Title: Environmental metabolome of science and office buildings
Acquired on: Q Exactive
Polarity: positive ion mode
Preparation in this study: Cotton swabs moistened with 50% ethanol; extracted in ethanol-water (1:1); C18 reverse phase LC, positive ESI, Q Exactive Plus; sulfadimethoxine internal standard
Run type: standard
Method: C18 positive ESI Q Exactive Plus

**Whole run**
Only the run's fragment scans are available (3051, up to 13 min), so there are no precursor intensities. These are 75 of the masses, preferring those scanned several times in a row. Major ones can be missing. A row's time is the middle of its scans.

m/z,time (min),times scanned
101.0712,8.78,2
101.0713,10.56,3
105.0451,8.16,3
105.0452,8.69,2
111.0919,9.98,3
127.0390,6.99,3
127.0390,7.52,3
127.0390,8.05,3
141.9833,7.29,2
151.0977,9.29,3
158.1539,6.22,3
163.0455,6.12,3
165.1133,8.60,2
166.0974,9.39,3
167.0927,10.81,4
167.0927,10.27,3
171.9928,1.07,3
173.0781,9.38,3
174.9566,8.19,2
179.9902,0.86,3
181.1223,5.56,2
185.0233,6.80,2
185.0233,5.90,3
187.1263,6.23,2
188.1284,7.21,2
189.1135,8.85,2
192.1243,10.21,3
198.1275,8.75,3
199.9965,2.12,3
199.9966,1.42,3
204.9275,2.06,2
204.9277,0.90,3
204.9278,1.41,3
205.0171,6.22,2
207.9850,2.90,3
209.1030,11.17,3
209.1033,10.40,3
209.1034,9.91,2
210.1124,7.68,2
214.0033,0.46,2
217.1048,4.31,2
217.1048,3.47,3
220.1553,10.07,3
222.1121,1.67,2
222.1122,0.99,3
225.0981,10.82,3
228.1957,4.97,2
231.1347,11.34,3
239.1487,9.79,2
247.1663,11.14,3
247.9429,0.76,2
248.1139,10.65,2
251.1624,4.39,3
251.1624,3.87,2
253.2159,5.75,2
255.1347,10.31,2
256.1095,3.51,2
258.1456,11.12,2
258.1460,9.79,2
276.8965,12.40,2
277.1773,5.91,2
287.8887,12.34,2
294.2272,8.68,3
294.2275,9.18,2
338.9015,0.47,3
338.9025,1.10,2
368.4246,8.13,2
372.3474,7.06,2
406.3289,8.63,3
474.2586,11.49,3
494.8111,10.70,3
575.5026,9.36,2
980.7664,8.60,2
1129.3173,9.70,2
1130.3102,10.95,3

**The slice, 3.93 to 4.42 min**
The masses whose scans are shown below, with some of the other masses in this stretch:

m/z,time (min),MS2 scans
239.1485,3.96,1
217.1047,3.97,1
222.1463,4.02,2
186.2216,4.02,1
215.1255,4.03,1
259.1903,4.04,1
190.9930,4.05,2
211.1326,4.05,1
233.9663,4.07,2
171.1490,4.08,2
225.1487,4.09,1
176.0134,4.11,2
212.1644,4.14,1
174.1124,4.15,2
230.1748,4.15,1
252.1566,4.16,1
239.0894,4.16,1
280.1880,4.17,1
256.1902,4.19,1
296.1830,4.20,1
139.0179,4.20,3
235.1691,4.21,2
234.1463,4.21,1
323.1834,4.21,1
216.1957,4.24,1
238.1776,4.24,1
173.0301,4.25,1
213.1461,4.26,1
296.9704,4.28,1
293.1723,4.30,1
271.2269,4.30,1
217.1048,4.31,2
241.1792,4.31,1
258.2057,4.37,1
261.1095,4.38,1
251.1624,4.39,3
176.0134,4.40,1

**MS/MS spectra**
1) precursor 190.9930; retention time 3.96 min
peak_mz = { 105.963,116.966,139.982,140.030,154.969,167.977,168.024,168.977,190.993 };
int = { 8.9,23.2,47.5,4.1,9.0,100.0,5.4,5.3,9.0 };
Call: Reads as inorganic or metal-containing ion.

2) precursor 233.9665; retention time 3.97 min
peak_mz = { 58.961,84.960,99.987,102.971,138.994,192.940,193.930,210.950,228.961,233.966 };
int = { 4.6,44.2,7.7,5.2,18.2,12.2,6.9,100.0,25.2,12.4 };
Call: Reads as inorganic or metal-containing ion.

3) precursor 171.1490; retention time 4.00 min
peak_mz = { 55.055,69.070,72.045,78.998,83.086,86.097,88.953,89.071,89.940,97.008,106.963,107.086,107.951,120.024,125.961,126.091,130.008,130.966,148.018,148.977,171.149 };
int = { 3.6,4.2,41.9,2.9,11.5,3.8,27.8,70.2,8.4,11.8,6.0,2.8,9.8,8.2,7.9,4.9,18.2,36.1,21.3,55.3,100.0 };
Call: [M+H]+ of C9H18N2O; best candidate, uncertain: 3-Cyclohexyl-1,1-dimethylurea, CN(C)C(=O)NC1CCCCC1.

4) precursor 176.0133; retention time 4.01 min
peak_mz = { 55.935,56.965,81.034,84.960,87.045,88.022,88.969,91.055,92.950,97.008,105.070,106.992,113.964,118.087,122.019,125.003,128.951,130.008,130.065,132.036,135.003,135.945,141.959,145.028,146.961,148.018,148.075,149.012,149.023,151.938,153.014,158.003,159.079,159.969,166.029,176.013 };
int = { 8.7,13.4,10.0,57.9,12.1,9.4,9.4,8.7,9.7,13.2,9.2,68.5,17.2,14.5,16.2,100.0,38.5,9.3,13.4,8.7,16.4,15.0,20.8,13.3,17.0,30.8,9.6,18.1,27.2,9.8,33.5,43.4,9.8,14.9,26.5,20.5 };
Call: Precursor loses H2O to 158.003, CO to 148.018. Fragments with one fitting formula: 87.045 C4H7O2+, 81.034 C5H5O+. No confident formula. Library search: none.

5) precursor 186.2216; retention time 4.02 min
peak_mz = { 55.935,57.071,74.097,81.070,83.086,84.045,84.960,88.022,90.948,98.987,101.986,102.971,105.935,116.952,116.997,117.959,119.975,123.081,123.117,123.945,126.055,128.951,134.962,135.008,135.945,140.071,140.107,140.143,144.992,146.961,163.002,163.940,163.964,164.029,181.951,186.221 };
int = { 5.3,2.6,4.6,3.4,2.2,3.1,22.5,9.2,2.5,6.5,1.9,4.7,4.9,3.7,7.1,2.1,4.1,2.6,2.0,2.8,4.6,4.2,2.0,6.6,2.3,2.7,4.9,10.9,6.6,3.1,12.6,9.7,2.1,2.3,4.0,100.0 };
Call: Tentative composition C12H28N+.

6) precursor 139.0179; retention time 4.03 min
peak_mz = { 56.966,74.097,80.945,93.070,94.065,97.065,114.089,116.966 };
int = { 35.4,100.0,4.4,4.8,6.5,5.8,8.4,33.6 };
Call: No confident formula. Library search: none.

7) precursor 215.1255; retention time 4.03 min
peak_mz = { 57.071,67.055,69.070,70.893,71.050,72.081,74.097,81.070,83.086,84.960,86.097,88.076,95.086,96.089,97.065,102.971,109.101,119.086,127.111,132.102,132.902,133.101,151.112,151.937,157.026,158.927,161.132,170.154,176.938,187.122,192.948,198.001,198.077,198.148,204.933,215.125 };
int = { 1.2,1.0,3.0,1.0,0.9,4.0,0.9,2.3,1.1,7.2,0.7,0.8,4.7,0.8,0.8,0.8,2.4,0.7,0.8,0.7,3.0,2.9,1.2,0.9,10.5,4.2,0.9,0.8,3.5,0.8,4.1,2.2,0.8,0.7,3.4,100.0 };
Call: Tentative composition C9H20NaO4+. This spectrum alone may not be enough to confirm it.

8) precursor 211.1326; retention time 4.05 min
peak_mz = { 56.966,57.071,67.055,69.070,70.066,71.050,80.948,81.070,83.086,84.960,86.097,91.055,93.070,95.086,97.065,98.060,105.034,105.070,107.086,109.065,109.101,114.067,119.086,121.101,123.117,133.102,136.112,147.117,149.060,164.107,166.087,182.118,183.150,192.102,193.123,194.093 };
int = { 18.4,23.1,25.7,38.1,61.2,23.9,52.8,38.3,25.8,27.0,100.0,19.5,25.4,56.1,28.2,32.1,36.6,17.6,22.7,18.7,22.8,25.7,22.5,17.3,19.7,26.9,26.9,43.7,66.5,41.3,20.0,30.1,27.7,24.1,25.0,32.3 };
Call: Precursor loses H2O to 193.123, CH2O2 + H2O to 147.117. Fragments with one fitting formula: 166.087 C9H12NO2+, 147.117 C11H15+, 136.112 C9H14N+, 133.102 C10H13+, 123.117 C9H15+, 121.101 C9H13+, 119.086 C9H11+, 114.067 C4H8N3O+, 109.101 C8H13+, 109.065 C7H9O+, 107.086 C8H11+, 105.070 C8H9+, 97.065 C6H9O+, 95.086 C7H11+, 93.070 C7H9+, 91.055 C7H7+, 86.097 C5H12N+, 83.086 C6H11+, 81.070 C6H9+, 71.050 C4H7O+, 69.070 C5H9+, 67.055 C5H7+. Possible markers: 91.055 (benzyl or tropylium), 86.097 (leucine or isoleucine immonium). No confident formula. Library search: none.

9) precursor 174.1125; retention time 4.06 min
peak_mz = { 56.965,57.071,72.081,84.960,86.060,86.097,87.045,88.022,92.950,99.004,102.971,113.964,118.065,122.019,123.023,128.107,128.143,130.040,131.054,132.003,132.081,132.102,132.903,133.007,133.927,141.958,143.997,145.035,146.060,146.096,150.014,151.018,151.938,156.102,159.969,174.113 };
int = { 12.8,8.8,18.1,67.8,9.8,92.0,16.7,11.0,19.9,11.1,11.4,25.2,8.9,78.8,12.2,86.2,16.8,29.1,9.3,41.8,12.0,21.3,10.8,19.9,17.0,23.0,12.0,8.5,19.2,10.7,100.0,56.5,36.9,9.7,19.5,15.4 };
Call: C8H16NO3+; most likely C8H15NO3 as [M+H]+. No structure assigned. Much of the strong signal is not assigned to this ion.

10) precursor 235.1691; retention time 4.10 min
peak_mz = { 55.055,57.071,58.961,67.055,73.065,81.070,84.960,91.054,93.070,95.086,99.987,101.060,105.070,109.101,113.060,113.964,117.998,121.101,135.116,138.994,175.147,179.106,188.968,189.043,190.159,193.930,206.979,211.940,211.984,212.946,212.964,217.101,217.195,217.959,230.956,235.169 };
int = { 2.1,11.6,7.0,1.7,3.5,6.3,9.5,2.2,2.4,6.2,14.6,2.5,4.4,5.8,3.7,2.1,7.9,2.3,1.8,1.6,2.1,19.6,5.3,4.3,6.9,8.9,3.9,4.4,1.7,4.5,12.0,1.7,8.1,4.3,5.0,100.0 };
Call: Composition C15H23O2+; not identified further.

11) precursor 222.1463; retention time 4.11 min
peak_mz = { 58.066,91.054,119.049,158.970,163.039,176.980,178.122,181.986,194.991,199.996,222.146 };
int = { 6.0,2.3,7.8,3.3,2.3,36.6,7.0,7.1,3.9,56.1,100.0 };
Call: Tentative composition C11H21NNaO2+.

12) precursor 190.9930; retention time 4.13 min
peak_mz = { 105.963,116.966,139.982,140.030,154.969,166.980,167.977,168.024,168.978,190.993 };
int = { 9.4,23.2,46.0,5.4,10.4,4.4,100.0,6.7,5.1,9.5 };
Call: Reads as inorganic or metal-containing ion.

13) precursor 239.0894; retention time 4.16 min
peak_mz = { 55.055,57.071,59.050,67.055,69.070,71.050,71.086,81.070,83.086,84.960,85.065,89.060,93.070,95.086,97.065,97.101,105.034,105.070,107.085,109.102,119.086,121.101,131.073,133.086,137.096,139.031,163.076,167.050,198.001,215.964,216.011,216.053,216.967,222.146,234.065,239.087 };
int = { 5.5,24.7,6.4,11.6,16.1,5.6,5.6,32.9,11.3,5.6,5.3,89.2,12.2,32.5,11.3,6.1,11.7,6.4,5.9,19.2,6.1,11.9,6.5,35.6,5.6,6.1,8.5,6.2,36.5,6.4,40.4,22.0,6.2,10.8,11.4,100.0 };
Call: Fragments with one fitting formula: 137.096 C9H13O+, 133.086 C6H13O3+, 109.102 C8H13+, 107.085 C8H11+, 97.101 C7H13+, 97.065 C6H9O+, 95.086 C7H11+, 93.070 C7H9+, 89.060 C4H9O2+, 85.065 C5H9O+, 83.086 C6H11+, 81.070 C6H9+, 71.086 C5H11+, 71.050 C4H7O+, 69.070 C5H9+, 67.055 C5H7+, 59.050 C3H7O+, 57.071 C4H9+, 55.055 C4H7+. Possible markers: 133.086 (polyethylene glycol unit), 89.060 (polyethylene glycol unit). No confident formula. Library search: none.

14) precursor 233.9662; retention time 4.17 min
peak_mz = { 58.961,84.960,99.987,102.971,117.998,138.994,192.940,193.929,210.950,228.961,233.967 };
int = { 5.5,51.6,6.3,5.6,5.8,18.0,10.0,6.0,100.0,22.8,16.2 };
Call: Reads as inorganic or metal-containing ion.

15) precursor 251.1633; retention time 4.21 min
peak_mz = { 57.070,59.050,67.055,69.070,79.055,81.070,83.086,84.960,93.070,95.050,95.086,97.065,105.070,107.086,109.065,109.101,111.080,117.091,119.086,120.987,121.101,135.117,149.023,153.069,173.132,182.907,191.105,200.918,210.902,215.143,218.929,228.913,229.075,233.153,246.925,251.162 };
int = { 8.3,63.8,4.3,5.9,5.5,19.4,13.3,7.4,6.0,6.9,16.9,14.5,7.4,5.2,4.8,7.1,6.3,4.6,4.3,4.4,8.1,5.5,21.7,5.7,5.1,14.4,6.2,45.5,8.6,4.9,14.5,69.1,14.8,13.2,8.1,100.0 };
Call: Precursor loses H2O to 233.153. Fragments with one fitting formula: 173.132 C13H17+, 135.117 C10H15+, 121.101 C9H13+, 119.086 C9H11+, 117.091 C6H13O2+, 111.080 C7H11O+, 109.101 C8H13+, 109.065 C7H9O+, 107.086 C8H11+, 105.070 C8H9+, 97.065 C6H9O+, 95.086 C7H11+, 95.050 C6H7O+, 93.070 C7H9+, 83.086 C6H11+, 81.070 C6H9+, 79.055 C6H7+, 69.070 C5H9+, 67.055 C5H7+, 59.050 C3H7O+, 57.070 C4H9+. No confident formula. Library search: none.

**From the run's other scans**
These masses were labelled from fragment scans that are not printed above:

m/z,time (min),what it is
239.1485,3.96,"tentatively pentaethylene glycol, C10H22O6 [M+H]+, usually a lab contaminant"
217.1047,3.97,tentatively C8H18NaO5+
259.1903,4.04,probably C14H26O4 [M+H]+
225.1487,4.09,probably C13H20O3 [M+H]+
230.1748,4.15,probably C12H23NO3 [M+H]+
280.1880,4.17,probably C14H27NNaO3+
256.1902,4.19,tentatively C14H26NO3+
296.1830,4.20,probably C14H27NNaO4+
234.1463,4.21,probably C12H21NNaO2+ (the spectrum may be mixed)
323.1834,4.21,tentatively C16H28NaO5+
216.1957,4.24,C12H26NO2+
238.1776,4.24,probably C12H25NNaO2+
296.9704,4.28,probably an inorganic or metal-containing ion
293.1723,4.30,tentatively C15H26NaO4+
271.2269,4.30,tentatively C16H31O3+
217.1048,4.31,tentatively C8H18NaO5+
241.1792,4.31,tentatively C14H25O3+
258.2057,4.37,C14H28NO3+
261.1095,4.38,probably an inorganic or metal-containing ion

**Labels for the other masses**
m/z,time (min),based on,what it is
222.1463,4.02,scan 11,tentatively C11H21NNaO2+
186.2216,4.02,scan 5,tentatively C12H28N+
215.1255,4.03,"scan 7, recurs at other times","tentatively C9H20NaO4+ (perhaps background, or a peak's tail)"
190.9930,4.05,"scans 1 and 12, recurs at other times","probably an inorganic or metal-containing ion (perhaps background, or a peak's tail)"
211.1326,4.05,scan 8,no label
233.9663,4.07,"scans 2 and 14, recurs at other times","probably an inorganic or metal-containing ion (perhaps background, or a peak's tail)"
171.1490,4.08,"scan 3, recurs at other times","tentatively 3-Cyclohexyl-1,1-dimethylurea, C9H18N2O [M+H]+ (perhaps background, or a peak's tail)"
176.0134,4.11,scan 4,no label
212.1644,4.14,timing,probably [M+H-H2O]+ of the molecule that gives 230.1748 (C12H23NO3)
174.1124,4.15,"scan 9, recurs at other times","probably C8H15NO3 [M+H]+ (the spectrum may be mixed) (perhaps background, or a peak's tail)"
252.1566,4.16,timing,probably [M+Na]+ of the molecule that gives 230.1748 (C12H23NO3)
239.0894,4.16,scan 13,no label
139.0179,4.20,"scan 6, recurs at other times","no label (perhaps background, or a peak's tail)"
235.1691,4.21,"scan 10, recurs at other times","probably C15H23O2+ (perhaps background, or a peak's tail)"
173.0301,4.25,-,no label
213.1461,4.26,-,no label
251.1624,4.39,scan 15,no label
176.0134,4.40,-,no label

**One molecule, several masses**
- At 4.15 min, 3 masses probably come from one molecule, C12H23NO3: 230.1748 [M+H]+, 252.1566 [M+Na]+ and 212.1644 [M+H-H2O]+.